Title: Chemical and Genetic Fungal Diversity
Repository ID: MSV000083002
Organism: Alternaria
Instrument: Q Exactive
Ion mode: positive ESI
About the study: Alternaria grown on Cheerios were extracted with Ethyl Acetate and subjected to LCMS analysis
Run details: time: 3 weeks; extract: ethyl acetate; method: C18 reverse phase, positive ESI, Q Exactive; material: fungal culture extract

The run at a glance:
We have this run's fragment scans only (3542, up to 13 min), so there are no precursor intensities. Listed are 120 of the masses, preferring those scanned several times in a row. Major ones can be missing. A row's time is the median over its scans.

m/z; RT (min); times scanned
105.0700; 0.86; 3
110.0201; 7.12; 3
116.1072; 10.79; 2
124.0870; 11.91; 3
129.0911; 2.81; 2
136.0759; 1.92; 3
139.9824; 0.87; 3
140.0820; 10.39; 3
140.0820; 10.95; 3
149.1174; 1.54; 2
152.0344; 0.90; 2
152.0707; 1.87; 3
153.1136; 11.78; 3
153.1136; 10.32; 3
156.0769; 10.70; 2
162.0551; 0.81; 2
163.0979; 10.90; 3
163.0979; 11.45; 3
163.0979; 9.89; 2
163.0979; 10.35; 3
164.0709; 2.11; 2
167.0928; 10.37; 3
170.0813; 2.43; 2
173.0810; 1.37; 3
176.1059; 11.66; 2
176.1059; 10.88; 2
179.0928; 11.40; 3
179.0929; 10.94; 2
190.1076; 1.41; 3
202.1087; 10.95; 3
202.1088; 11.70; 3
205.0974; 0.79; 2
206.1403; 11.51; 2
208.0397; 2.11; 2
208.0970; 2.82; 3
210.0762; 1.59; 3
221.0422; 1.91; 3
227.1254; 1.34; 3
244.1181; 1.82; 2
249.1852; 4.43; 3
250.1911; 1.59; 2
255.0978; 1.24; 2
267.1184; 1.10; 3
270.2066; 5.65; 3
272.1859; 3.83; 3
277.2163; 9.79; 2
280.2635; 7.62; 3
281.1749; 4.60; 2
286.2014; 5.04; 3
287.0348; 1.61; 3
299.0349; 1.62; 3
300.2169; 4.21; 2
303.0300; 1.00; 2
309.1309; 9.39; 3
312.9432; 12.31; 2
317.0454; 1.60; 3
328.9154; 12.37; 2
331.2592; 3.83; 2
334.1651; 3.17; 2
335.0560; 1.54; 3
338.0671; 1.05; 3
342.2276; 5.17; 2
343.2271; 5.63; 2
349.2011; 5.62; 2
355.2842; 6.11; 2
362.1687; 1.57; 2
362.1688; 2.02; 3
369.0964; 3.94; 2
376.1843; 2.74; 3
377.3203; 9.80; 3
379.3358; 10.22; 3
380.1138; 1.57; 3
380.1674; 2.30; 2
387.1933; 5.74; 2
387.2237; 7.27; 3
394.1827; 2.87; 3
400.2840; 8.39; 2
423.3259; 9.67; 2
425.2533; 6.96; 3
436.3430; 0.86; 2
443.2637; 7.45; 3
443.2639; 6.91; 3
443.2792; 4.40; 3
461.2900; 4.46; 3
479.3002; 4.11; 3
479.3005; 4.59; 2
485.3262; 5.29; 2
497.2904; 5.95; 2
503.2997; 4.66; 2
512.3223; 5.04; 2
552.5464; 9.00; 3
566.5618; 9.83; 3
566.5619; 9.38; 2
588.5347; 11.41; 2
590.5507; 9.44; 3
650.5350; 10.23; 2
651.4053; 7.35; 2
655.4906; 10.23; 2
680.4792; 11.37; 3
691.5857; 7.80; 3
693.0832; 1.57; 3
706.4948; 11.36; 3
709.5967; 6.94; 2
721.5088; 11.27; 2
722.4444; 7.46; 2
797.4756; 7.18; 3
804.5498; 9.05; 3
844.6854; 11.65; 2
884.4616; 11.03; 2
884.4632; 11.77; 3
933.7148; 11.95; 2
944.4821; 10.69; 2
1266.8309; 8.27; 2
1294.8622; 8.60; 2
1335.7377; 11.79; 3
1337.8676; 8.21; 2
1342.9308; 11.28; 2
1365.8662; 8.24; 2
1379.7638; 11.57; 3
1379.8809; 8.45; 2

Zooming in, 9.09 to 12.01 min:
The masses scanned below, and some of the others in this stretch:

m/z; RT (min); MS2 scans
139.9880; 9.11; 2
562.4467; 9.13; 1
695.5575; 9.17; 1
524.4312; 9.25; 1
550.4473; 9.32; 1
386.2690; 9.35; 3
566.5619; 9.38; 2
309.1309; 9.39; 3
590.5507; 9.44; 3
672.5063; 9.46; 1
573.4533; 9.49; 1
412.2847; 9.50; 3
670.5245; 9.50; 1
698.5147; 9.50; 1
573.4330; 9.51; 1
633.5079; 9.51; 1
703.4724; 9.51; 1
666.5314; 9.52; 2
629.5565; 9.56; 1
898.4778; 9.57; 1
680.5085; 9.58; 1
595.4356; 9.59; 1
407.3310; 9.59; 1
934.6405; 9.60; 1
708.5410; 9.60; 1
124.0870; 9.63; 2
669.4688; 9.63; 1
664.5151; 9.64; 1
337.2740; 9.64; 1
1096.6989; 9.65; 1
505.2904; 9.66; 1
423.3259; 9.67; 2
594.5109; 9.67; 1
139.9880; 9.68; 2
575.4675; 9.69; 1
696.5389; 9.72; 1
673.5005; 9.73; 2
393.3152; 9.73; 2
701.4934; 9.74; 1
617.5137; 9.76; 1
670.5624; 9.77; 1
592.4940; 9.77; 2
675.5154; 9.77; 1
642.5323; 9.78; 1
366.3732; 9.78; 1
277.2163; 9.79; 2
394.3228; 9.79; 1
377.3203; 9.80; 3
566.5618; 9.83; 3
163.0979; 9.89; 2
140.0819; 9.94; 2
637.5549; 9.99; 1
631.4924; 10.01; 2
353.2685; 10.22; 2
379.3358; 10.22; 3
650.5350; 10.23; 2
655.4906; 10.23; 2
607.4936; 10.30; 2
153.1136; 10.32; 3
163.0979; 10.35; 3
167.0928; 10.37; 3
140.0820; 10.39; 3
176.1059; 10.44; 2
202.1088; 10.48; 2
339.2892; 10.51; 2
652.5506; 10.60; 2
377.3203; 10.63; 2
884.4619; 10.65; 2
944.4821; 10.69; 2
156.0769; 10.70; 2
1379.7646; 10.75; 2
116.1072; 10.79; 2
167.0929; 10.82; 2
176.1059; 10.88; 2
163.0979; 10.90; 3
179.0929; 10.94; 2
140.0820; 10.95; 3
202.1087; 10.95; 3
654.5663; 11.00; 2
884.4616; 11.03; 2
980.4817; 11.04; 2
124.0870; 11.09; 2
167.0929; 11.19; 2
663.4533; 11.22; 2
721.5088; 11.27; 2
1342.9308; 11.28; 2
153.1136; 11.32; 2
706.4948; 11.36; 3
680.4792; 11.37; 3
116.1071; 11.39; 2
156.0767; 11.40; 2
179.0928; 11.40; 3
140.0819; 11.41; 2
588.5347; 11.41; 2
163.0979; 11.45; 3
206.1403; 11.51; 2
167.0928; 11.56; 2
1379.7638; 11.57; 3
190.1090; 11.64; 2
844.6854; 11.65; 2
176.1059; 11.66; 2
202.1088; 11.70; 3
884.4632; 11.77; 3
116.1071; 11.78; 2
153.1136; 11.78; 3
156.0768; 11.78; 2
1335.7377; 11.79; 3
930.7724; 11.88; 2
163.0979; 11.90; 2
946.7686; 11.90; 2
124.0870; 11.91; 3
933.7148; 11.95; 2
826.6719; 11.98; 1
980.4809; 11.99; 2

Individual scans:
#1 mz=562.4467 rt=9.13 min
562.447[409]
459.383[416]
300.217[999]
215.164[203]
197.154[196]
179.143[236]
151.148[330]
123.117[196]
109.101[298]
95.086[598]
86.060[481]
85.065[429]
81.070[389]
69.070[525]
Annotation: The ion is C34H60NO5+.
Annotated peaks: 69.070 C5H9+; 81.070 C6H9+; 85.065 C5H9O+; 86.060 C4H8NO+; 95.086 C7H11+; 109.101 C8H13+; 151.148 C11H19+; 179.143 C12H19O+; 197.154 C12H21O2+; 215.164 C12H23O3+; 300.217 C16H30NO4+; 459.383 C30H51O3+; 562.447 C34H60NO5+ (precursor)

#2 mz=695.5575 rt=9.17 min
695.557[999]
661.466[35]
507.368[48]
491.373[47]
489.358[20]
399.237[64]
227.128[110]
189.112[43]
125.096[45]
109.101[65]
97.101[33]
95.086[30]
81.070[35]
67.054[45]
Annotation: Level 4: C40H74N2O7 | [M+H]+.
Annotated peaks: 67.054 C5H7+; 81.070 C6H9+; 95.086 C7H11+; 97.101 C7H13+; 109.101 C8H13+; 125.096 C8H13O+; 189.112 C9H17O4+; 227.128 C12H19O4+; 399.237 C21H35O7+; 491.373 C30H51O5+; 507.368 C30H51O6+; 695.557 C40H75N2O7+ (precursor)

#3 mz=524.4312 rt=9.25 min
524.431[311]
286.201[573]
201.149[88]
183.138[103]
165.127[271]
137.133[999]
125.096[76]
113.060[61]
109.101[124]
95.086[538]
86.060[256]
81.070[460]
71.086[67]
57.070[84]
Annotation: The ion is C31H58NO5+.
Annotated peaks: 57.070 C4H9+; 71.086 C5H11+; 81.070 C6H9+; 86.060 C4H8NO+; 95.086 C7H11+; 109.101 C8H13+; 113.060 C6H9O2+; 125.096 C8H13O+; 137.133 C10H17+; 165.127 C11H17O+; 183.138 C11H19O2+; 201.149 C11H21O3+; 286.201 C15H28NO4+; 524.431 C31H58NO5+ (precursor)

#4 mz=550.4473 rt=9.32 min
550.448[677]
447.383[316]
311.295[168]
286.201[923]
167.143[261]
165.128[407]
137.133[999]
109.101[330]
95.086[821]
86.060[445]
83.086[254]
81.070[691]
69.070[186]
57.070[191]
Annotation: The ion is C33H60NO5+.
Annotated peaks: 57.070 C4H9+; 69.070 C5H9+; 81.070 C6H9+; 83.086 C6H11+; 86.060 C4H8NO+; 95.086 C7H11+; 109.101 C8H13+; 137.133 C10H17+; 165.128 C11H17O+; 167.143 C11H19O+; 286.201 C15H28NO4+; 311.295 C20H39O2+; 447.383 C29H51O3+; 550.448 C33H60NO5+ (precursor)

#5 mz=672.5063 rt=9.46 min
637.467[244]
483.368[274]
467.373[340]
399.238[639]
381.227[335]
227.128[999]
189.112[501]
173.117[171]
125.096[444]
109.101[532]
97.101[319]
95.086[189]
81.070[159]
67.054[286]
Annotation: Ion formula probably C37H70NO9+.
Annotated peaks: 67.054 C5H7+; 81.070 C6H9+; 95.086 C7H11+; 97.101 C7H13+; 109.101 C8H13+; 125.096 C8H13O+; 173.117 C9H17O3+; 189.112 C9H17O4+; 227.128 C12H19O4+; 399.238 C21H35O7+; 467.373 C28H51O5+; 483.368 C28H51O6+; 637.467 C37H65O8+ (loss of H2O + NH3)

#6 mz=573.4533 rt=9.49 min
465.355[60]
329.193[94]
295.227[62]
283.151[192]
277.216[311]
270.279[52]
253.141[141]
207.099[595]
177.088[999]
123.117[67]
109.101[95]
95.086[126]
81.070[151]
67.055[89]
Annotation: Fragments with one fitting formula: 109.101 C8H13+, 95.086 C7H11+, 81.070 C6H9+.

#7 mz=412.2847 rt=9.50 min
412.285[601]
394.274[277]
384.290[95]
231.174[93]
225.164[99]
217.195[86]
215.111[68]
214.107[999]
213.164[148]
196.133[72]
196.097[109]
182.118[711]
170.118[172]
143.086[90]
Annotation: The ion is C26H38NO3+. Likely class: Prenol lipids.
Annotated peaks: 143.086 C11H11+; 170.118 C9H16NO2+; 182.118 C10H16NO2+; 196.097 C10H14NO3+; 196.133 C11H18NO2+; 213.164 C16H21+; 217.195 C16H25+; 225.164 C17H21+; 231.174 C16H23O+; 384.290 C25H38NO2+ (loss of CO); 394.274 C26H36NO2+ (loss of H2O); 412.285 C26H38NO3+ (precursor)

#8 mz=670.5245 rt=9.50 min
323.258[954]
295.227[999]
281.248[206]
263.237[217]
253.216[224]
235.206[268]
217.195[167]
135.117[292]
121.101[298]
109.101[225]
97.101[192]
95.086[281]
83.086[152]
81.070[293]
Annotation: Ranked ion formulas (unconfirmed): C38H72NO8+ 0.83. Top candidate: [M+H]+ of C38H71NO8. Assuming C38H72NO8+: peaks explained: 323.258 C20H35O3+, 295.227 C18H31O3+, 281.248 C18H33O2+, 263.237 C18H31O+, 253.216 C16H29O2+, 235.206 C16H27O+, 217.195 C16H25+, 135.117 C10H15+, 109.101 C8H13+, 97.101 C7H13+, 95.086 C7H11+, 83.086 C6H11+, 81.070 C6H9+.

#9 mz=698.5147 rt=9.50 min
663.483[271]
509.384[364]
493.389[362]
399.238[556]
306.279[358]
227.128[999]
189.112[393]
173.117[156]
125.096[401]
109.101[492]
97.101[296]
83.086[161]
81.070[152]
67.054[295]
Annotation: Fragments with one fitting formula: 173.117 C9H17O3+, 125.096 C8H13O+, 109.101 C8H13+, 97.101 C7H13+, 83.086 C6H11+, 81.070 C6H9+, 67.054 C5H7+.

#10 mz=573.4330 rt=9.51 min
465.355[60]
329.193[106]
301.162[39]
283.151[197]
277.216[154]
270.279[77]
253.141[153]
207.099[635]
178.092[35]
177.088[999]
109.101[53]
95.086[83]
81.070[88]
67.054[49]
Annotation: Fragments with one fitting formula: 109.101 C8H13+, 95.086 C7H11+, 81.070 C6H9+.

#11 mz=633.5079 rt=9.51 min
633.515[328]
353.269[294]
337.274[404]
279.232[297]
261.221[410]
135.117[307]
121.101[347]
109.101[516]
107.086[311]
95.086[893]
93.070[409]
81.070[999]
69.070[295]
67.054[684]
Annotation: Ion formula probably C39H69O6+.
Annotated peaks: 67.054 C5H7+; 69.070 C5H9+; 81.070 C6H9+; 93.070 C7H9+; 95.086 C7H11+; 107.086 C8H11+; 109.101 C8H13+; 135.117 C10H15+; 261.221 C18H29O+; 279.232 C18H31O2+; 337.274 C21H37O3+; 353.269 C21H37O4+; 633.515 C39H69O6+ (precursor)

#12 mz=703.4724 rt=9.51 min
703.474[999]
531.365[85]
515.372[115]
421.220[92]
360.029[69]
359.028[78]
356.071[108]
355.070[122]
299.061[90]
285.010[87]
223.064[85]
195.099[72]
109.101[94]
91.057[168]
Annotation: Ion formula probably C39H68NaO9+. This ion alone may not settle the call.

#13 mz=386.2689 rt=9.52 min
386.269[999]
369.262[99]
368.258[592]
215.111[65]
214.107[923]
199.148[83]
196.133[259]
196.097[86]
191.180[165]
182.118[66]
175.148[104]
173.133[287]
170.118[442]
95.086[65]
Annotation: C24H36NO3+; most likely C24H35NO3 as [M+H]+. No structure assigned.
Annotated peaks: 95.086 C7H11+; 170.118 C9H16NO2+; 173.133 C13H17+; 175.148 C13H19+; 182.118 C10H16NO2+; 191.180 C14H23+; 196.097 C10H14NO3+; 196.133 C11H18NO2+; 199.148 C15H19+; 368.258 C24H34NO2+ (loss of H2O); 386.269 C24H36NO3+ (precursor)

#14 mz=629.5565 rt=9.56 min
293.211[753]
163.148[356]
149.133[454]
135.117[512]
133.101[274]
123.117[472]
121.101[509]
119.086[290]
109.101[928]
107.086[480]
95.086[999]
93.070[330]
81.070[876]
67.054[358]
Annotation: Fragments with one fitting formula: 163.148 C12H19+, 149.133 C11H17+, 135.117 C10H15+, 133.101 C10H13+, 119.086 C9H11+, 109.101 C8H13+, 107.086 C8H11+, 95.086 C7H11+, 93.070 C7H9+, 81.070 C6H9+, 67.054 C5H7+.

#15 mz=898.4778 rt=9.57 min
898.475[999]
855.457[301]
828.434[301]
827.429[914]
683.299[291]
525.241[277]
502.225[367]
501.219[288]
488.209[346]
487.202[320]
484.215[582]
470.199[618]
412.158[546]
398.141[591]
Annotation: No confident match or formula.

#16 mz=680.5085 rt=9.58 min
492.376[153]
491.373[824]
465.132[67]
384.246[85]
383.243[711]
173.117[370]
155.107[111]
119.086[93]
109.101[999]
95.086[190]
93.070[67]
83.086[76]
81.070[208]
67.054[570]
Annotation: Ion formula probably C39H70NO8+.
Annotated peaks: 67.054 C5H7+; 81.070 C6H9+; 83.086 C6H11+; 93.070 C7H9+; 95.086 C7H11+; 109.101 C8H13+; 119.086 C9H11+; 155.107 C9H15O2+; 173.117 C9H17O3+; 383.243 C21H35O6+; 491.373 C30H51O5+

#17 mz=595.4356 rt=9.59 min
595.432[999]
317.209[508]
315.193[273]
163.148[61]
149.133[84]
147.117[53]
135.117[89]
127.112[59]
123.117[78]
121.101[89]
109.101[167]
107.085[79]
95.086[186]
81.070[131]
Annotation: Ion formula probably C36H60NaO5+. A better scan would help confirm this.
Annotated peaks: 81.070 C6H9+; 95.086 C7H11+; 107.085 C8H11+; 109.101 C8H13+; 127.112 C8H15O+; 135.117 C10H15+; 147.117 C11H15+; 149.133 C11H17+; 163.148 C12H19+; 315.193 C18H28NaO3+; 317.209 C18H30NaO3+; 595.432 C36H60NaO5+ (precursor)

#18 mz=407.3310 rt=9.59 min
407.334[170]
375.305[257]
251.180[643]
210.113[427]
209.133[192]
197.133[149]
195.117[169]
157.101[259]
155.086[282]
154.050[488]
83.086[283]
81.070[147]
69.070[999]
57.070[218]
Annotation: Ion formula probably C29H43O+.
Annotated peaks: 57.070 C4H9+; 69.070 C5H9+; 81.070 C6H9+; 83.086 C6H11+; 155.086 C12H11+; 157.101 C12H13+; 195.117 C15H15+; 197.133 C15H17+; 209.133 C16H17+; 251.180 C19H23+; 375.305 C28H39+ (loss of CH4O); 407.334 C29H43O+ (precursor)
Candidates for C29H46O3 [M+H-2H2O]+, with the chance of each: COC1C=C2C(=CCC3(C)C2CCC3C(C)C=CC(C)C(C)C)C2(C)CCC(O)CC12O (0.17); none of these (0.83)

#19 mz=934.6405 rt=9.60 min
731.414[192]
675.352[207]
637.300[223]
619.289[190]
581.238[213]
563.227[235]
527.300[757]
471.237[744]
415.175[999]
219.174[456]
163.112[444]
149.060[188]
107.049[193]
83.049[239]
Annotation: Likely CC(C)(C)c1cc(CCC(=O)OCC(CO)(COC(=O)CCc2cc(C(C)(C)C)c(O)c(C(C)(C)C)c2)COC(=O)CCc2cc(C(C)(C)C)c(O)c(C(C)(C)C)c2)cc(C(C)(C)C)c1O (C56H84O10, [M+NH4]+).
Annotated peaks: 83.049 C5H7O+; 107.049 C7H7O+ hydroxybenzyl; 149.060 C9H9O2+; 163.112 C11H15O+; 219.174 C15H23O+; 415.175 C23H27O7+; 471.237 C27H35O7+; 527.300 C31H43O7+; 581.238 C32H37O10+; 637.300 C36H45O10+
Candidates for C56H84O10 [M+NH4]+, with the chance of each: CC(C)(C)c1cc(CCC(=O)OCC(CO)(COC(=O)CCc2cc(C(C)(C)C)c(O)c(C(C)(C)C)c2)COC(=O)CCc2cc(C(C)(C)C)c(O)c(C(C)(C)C)c2)cc(C(C)(C)C)c1O (0.75); none of these (0.25)

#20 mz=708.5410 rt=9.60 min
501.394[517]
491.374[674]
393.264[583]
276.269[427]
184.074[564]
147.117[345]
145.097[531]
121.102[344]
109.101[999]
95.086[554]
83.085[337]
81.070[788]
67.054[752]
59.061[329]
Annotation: Ranked ion formulas (unconfirmed): C41H74NO8+ 0.78. Top candidate: [M+H]+ of C41H73NO8. Assuming C41H74NO8+: assigned ions: 501.394 C32H53O4+, 491.374 C30H51O5+, 393.264 C23H37O5+, 276.269 C19H34N+, 147.117 C11H15+, 109.101 C8H13+, 95.086 C7H11+, 83.085 C6H11+, 81.070 C6H9+, 67.054 C5H7+.

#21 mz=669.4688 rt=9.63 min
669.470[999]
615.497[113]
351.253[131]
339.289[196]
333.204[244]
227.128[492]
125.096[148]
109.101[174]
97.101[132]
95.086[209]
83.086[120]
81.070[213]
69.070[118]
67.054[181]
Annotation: Ion formula probably C39H66NaO7+. This ion alone may not settle the call.
Annotated peaks: 67.054 C5H7+; 69.070 C5H9+; 81.070 C6H9+; 83.086 C6H11+; 95.086 C7H11+; 97.101 C7H13+; 109.101 C8H13+; 125.096 C8H13O+; 227.128 C12H19O4+; 333.204 C18H30NaO4+; 339.289 C21H39O3+; 351.253 C21H35O4+; 669.470 C39H66NaO7+ (precursor)

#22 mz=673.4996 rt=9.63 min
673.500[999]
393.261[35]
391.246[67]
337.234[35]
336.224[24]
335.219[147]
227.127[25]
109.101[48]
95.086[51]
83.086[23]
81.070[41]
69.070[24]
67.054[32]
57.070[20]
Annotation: Ion formula probably C39H70NaO7+.
Annotated peaks: 57.070 C4H9+; 67.054 C5H7+; 69.070 C5H9+; 81.070 C6H9+; 83.086 C6H11+; 95.086 C7H11+; 109.101 C8H13+; 227.127 C12H19O4+; 335.219 C18H32NaO4+; 337.234 C18H34NaO4+; 391.246 C21H36NaO5+; 393.261 C21H38NaO5+; 673.500 C39H70NaO7+ (precursor)

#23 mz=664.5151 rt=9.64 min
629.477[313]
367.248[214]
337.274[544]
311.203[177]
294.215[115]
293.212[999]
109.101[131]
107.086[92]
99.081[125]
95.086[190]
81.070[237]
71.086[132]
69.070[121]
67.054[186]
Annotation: C39H70NO7+; most likely C39H66O7 as [M+NH4]+. No structure assigned. A better scan would help confirm this.
Annotated peaks: 67.054 C5H7+; 69.070 C5H9+; 71.086 C5H11+; 81.070 C6H9+; 95.086 C7H11+; 99.081 C6H11O+; 107.086 C8H11+; 109.101 C8H13+; 293.212 C18H29O3+; 337.274 C21H37O3+; 367.248 C21H35O5+; 629.477 C39H65O6+ (loss of H2O + NH3)

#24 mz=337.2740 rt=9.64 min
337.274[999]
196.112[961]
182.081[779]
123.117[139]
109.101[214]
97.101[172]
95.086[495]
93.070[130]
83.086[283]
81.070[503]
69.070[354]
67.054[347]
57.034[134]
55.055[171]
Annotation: The ion is C21H37O3+.
Annotated peaks: 55.055 C4H7+; 57.034 C3H5O+; 67.054 C5H7+; 69.070 C5H9+; 81.070 C6H9+; 83.086 C6H11+; 93.070 C7H9+; 95.086 C7H11+; 97.101 C7H13+; 109.101 C8H13+; 337.274 C21H37O3+ (precursor)

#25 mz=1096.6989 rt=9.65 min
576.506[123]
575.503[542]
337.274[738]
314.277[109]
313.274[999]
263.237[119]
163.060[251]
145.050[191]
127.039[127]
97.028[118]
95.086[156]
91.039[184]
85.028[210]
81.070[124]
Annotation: Fragments with one fitting formula: 145.050 C6H9O4+, 127.039 C6H7O3+, 97.028 C5H5O2+, 95.086 C7H11+, 91.039 C3H7O3+, 85.028 C4H5O2+, 81.070 C6H9+.

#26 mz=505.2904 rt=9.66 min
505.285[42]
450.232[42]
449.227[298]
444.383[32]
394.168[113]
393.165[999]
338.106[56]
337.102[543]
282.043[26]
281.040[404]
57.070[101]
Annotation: Ion formula probably C29H46O3PS+.
Annotated peaks: 57.070 C4H9+; 281.040 C13H14O3PS+; 337.102 C17H22O3PS+; 393.165 C21H30O3PS+; 449.227 C25H38O3PS+ (loss of C4H8); 505.285 C29H46O3PS+ (precursor)
Candidates for C29H45O3PS [M+H]+, with the chance of each: CSP(=O)(Oc1ccc(C(C)(C)C)cc1C(C)(C)C)Oc1ccc(C(C)(C)C)cc1C(C)(C)C (in silico) (0.16); none of these (0.84)

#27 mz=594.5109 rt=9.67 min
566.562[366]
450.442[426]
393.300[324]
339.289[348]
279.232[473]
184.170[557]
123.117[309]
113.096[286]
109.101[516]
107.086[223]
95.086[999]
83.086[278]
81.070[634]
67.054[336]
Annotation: Ion formula probably C36H68NO5+.
Annotated peaks: 67.054 C5H7+; 81.070 C6H9+; 83.086 C6H11+; 95.086 C7H11+; 107.086 C8H11+; 109.101 C8H13+; 113.096 C7H13O+; 184.170 C11H22NO+; 279.232 C18H31O2+; 339.289 C21H39O3+; 393.300 C24H41O4+

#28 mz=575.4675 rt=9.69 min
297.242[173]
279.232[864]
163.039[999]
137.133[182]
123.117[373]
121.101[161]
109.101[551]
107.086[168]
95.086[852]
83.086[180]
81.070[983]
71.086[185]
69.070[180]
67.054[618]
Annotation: Ion formula probably C36H63O5+. A better scan would help confirm this.
Annotated peaks: 67.054 C5H7+; 69.070 C5H9+; 71.086 C5H11+; 81.070 C6H9+; 83.086 C6H11+; 95.086 C7H11+; 107.086 C8H11+; 109.101 C8H13+; 137.133 C10H17+; 163.039 C9H7O3+; 279.232 C18H31O2+; 297.242 C18H33O3+

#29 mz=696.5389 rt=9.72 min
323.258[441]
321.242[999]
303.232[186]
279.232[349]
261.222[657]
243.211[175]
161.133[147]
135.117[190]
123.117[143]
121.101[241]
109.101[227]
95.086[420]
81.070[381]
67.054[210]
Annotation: Ion formula probably C40H74NO8+. This ion alone may not settle the call.
Annotated peaks: 67.054 C5H7+; 81.070 C6H9+; 95.086 C7H11+; 109.101 C8H13+; 135.117 C10H15+; 161.133 C12H17+; 243.211 C18H27+; 261.222 C18H29O+; 279.232 C18H31O2+; 303.232 C20H31O2+; 321.242 C20H33O3+; 323.258 C20H35O3+

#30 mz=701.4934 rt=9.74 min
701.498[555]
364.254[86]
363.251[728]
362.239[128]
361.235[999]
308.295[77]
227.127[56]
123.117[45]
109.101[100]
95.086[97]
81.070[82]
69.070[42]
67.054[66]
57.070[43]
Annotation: C40H70NaO8+; most likely C40H70O8 as [M+Na]+. No structure assigned.
Annotated peaks: 57.070 C4H9+; 67.054 C5H7+; 69.070 C5H9+; 81.070 C6H9+; 95.086 C7H11+; 109.101 C8H13+; 227.127 C12H19O4+; 361.235 C20H34NaO4+; 363.251 C20H36NaO4+; 701.498 C40H70NaO8+ (precursor)

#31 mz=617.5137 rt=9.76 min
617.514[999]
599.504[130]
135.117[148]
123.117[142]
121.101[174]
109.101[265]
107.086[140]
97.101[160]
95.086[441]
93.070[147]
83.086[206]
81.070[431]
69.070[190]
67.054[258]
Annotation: Ion formula probably C39H69O5+.
Annotated peaks: 67.054 C5H7+; 69.070 C5H9+; 81.070 C6H9+; 83.086 C6H11+; 93.070 C7H9+; 95.086 C7H11+; 97.101 C7H13+; 107.086 C8H11+; 109.101 C8H13+; 135.117 C10H15+; 599.504 C39H67O4+ (loss of H2O); 617.514 C39H69O5+ (precursor)

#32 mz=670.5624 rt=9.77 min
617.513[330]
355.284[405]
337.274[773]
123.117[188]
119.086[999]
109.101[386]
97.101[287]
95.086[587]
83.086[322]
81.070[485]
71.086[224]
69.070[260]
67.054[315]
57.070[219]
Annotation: C39H76NO7+; most likely C39H72O7 as [M+NH4]+. No structure assigned.
Annotated peaks: 57.070 C4H9+; 67.054 C5H7+; 69.070 C5H9+; 71.086 C5H11+; 81.070 C6H9+; 83.086 C6H11+; 95.086 C7H11+; 97.101 C7H13+; 109.101 C8H13+; 119.086 C9H11+; 337.274 C21H37O3+; 355.284 C21H39O4+; 617.513 C39H69O5+ (loss of 2 H2O + NH3)

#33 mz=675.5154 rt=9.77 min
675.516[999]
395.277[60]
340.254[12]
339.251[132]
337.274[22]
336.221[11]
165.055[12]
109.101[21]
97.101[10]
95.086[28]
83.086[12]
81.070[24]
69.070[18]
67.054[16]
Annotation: Elutes with scan 32, and the two masses fit one molecule, C39H72O7, as [M+NH4]+ there and [M+Na]+ here. So this ion is probably C39H72NaO7+.
Annotated peaks: 67.054 C5H7+; 69.070 C5H9+; 81.070 C6H9+; 83.086 C6H11+; 95.086 C7H11+; 97.101 C7H13+; 109.101 C8H13+; 165.055 C9H9O3+; 337.274 C21H37O3+; 339.251 C18H36NaO4+; 395.277 C21H40NaO5+; 675.516 C39H72NaO7+ (precursor)

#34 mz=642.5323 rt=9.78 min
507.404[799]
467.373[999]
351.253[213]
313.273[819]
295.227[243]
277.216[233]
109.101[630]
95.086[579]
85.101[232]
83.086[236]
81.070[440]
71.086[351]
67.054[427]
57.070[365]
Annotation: Ion formula probably C37H72NO7+.
Annotated peaks: 57.070 C4H9+; 67.054 C5H7+; 71.086 C5H11+; 81.070 C6H9+; 83.086 C6H11+; 85.101 C6H13+; 95.086 C7H11+; 109.101 C8H13+; 277.216 C18H29O2+; 295.227 C18H31O3+; 313.273 C19H37O3+; 351.253 C21H35O4+; 467.373 C28H51O5+

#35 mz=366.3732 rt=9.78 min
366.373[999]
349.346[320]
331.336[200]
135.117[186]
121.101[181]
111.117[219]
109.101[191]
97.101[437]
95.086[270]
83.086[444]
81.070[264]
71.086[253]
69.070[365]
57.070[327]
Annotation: C24H48NO+; most likely C24H47NO as [M+H]+. No structure assigned. Likely class: Fatty Acyls.
Annotated peaks: 57.070 C4H9+; 69.070 C5H9+; 71.086 C5H11+; 81.070 C6H9+; 83.086 C6H11+; 95.086 C7H11+; 97.101 C7H13+; 109.101 C8H13+; 111.117 C8H15+; 135.117 C10H15+; 331.336 C24H43+ (loss of H2O + NH3); 349.346 C24H45O+ (loss of NH3); 366.373 C24H48NO+ (precursor)

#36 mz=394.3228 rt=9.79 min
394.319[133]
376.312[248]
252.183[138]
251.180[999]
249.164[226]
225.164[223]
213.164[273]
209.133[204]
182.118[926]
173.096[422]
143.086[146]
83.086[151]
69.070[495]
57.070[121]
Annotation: Neutral losses: H2O to 376.312. Fragments with one fitting formula: 143.086 C11H11+, 83.086 C6H11+, 69.070 C5H9+, 57.070 C4H9+.

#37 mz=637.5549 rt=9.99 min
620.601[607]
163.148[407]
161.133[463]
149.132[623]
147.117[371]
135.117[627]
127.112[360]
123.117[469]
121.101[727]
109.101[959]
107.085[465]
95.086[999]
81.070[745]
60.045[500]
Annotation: Fragments with one fitting formula: 163.148 C12H19+, 161.133 C12H17+, 149.132 C11H17+, 147.117 C11H15+, 135.117 C10H15+, 127.112 C8H15O+, 109.101 C8H13+, 107.085 C8H11+, 95.086 C7H11+, 81.070 C6H9+, 60.045 C2H6NO+.

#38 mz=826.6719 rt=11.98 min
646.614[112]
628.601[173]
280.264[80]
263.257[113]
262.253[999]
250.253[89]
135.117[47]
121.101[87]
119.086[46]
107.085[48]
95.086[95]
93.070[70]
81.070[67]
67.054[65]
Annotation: Fragments with one fitting formula: 95.086 C7H11+, 93.070 C7H9+, 81.070 C6H9+, 67.054 C5H7+.

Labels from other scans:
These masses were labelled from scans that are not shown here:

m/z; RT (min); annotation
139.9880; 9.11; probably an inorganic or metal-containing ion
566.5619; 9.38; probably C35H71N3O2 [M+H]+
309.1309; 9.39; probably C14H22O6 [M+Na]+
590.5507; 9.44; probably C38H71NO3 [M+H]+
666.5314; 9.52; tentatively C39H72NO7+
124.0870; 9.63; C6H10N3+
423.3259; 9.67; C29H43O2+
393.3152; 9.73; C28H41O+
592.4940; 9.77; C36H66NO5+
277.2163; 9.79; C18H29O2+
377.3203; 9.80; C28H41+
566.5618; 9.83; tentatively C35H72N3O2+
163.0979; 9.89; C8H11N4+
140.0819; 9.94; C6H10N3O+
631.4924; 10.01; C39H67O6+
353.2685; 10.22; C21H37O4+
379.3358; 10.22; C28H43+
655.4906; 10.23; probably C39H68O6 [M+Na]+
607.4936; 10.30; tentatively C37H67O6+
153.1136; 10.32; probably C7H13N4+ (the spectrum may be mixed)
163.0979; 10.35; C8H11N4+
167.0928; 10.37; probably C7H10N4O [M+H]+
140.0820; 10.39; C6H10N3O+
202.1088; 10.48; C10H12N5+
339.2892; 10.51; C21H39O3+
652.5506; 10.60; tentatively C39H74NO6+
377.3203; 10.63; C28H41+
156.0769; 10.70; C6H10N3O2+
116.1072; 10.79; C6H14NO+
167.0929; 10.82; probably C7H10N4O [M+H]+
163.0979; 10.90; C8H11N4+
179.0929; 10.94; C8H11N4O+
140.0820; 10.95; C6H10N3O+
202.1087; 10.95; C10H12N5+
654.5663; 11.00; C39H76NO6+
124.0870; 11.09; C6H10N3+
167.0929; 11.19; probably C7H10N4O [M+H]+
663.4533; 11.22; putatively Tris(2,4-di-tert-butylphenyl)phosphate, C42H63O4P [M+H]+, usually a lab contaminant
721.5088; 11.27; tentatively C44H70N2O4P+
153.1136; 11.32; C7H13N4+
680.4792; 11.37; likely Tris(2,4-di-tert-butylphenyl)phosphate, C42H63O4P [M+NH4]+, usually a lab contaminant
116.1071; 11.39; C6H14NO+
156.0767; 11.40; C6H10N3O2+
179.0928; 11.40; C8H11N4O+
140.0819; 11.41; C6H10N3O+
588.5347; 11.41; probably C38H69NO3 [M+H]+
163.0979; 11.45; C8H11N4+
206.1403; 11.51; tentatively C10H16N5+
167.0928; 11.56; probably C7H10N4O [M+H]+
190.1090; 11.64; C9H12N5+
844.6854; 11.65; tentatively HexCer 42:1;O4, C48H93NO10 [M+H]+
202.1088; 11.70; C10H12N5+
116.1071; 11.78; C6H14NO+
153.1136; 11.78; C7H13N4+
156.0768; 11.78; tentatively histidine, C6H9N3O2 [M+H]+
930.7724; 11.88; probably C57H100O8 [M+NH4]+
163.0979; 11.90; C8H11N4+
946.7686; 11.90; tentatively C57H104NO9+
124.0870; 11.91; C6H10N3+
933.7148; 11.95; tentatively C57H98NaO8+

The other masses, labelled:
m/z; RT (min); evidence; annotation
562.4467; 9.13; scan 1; C34H60NO5+
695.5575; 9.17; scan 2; probably C40H74N2O7 [M+H]+
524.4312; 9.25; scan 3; C31H58NO5+
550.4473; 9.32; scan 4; C33H60NO5+
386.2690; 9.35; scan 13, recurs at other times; probably C24H35NO3 [M+H]+ (perhaps background, or a peak's tail)
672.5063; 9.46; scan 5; tentatively C37H70NO9+
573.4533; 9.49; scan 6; unlabelled
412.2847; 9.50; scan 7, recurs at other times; C26H38NO3+ (perhaps background, or a peak's tail)
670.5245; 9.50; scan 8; unlabelled
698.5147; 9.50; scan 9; unlabelled
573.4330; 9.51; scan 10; unlabelled
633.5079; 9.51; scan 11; tentatively C39H69O6+
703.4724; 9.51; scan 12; tentatively C39H68NaO9+
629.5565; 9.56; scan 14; unlabelled
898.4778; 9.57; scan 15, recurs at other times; unlabelled (perhaps background, or a peak's tail)
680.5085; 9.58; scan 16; tentatively C39H70NO8+
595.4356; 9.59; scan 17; tentatively C36H60NaO5+
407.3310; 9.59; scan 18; tentatively C29H43O+
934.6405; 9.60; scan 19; likely CC(C)(C)c1cc(CCC(=O)OCC(CO)(COC(=O)CCc2cc(C(C)(C)C)c(O)c(C(C)(C)C)c2)COC(=O)CCc2cc(C(C)(C)C)c(O)c(C(C)(C)C)c2)cc(C(C)(C)C)c1O, C56H84O10 [M+NH4]+, usually a lab contaminant
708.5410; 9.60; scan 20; unlabelled
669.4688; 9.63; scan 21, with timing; probably [M+Na]+ of the molecule that gives 664.5151 (C39H66O7)
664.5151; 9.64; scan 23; probably C39H66O7 [M+NH4]+
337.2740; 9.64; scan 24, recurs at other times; C21H37O3+ (perhaps background, or a peak's tail)
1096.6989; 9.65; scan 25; unlabelled
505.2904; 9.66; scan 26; tentatively C29H46O3PS+
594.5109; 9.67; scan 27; tentatively C36H68NO5+
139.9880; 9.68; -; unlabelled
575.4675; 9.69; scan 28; tentatively C36H63O5+
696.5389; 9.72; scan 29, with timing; probably [M+NH4]+ of the molecule that gives 701.4934 (C40H70O8)
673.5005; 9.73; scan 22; tentatively C39H70NaO7+
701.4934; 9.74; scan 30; probably C40H70O8 [M+Na]+
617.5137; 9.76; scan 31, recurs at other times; tentatively C39H69O5+ (perhaps background, or a peak's tail)
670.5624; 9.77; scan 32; probably C39H72O7 [M+NH4]+
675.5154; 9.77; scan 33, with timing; probably [M+Na]+ of the molecule that gives 670.5624 (C39H72O7)
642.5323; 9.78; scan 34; tentatively C37H72NO7+
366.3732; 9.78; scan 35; probably C24H47NO [M+H]+
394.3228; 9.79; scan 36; unlabelled
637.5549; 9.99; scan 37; unlabelled
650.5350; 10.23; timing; probably [M+NH4]+ of the molecule that gives 655.4906 (C39H68O6)
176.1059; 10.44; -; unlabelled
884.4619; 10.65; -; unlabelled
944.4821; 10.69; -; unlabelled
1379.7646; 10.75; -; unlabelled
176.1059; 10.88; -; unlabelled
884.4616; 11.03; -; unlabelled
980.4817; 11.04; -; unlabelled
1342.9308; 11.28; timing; probably [2M+NH4]+ of the molecule that gives 663.4533 (putatively Tris(2,4-di-tert-butylphenyl)phosphate), usually a lab contaminant
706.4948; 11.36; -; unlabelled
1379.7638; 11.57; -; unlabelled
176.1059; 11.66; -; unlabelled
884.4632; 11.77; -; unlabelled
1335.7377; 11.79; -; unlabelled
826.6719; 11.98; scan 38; unlabelled
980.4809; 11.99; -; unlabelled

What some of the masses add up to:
- At 9.64 min, 2 masses probably come from one molecule, C39H66O7: 664.5151 [M+NH4]+ and 669.4688 [M+Na]+.
- At 9.74 min, 2 masses probably come from one molecule, C40H70O8: 701.4934 [M+Na]+ and 696.5389 [M+NH4]+.
- At 9.77 min, 2 masses probably come from one molecule, C39H72O7: 670.5624 [M+NH4]+ and 675.5154 [M+Na]+.
- At 10.23 min, 2 masses probably come from one molecule, C39H68O6: 655.4906 [M+Na]+ and 650.5350 [M+NH4]+.
- At 11.22 min, 2 masses probably come from one molecule, putatively Tris(2,4-di-tert-butylphenyl)phosphate (C42H63O4P), usually a lab contaminant: 663.4533 [M+H]+ and 1342.9308 [2M+NH4]+.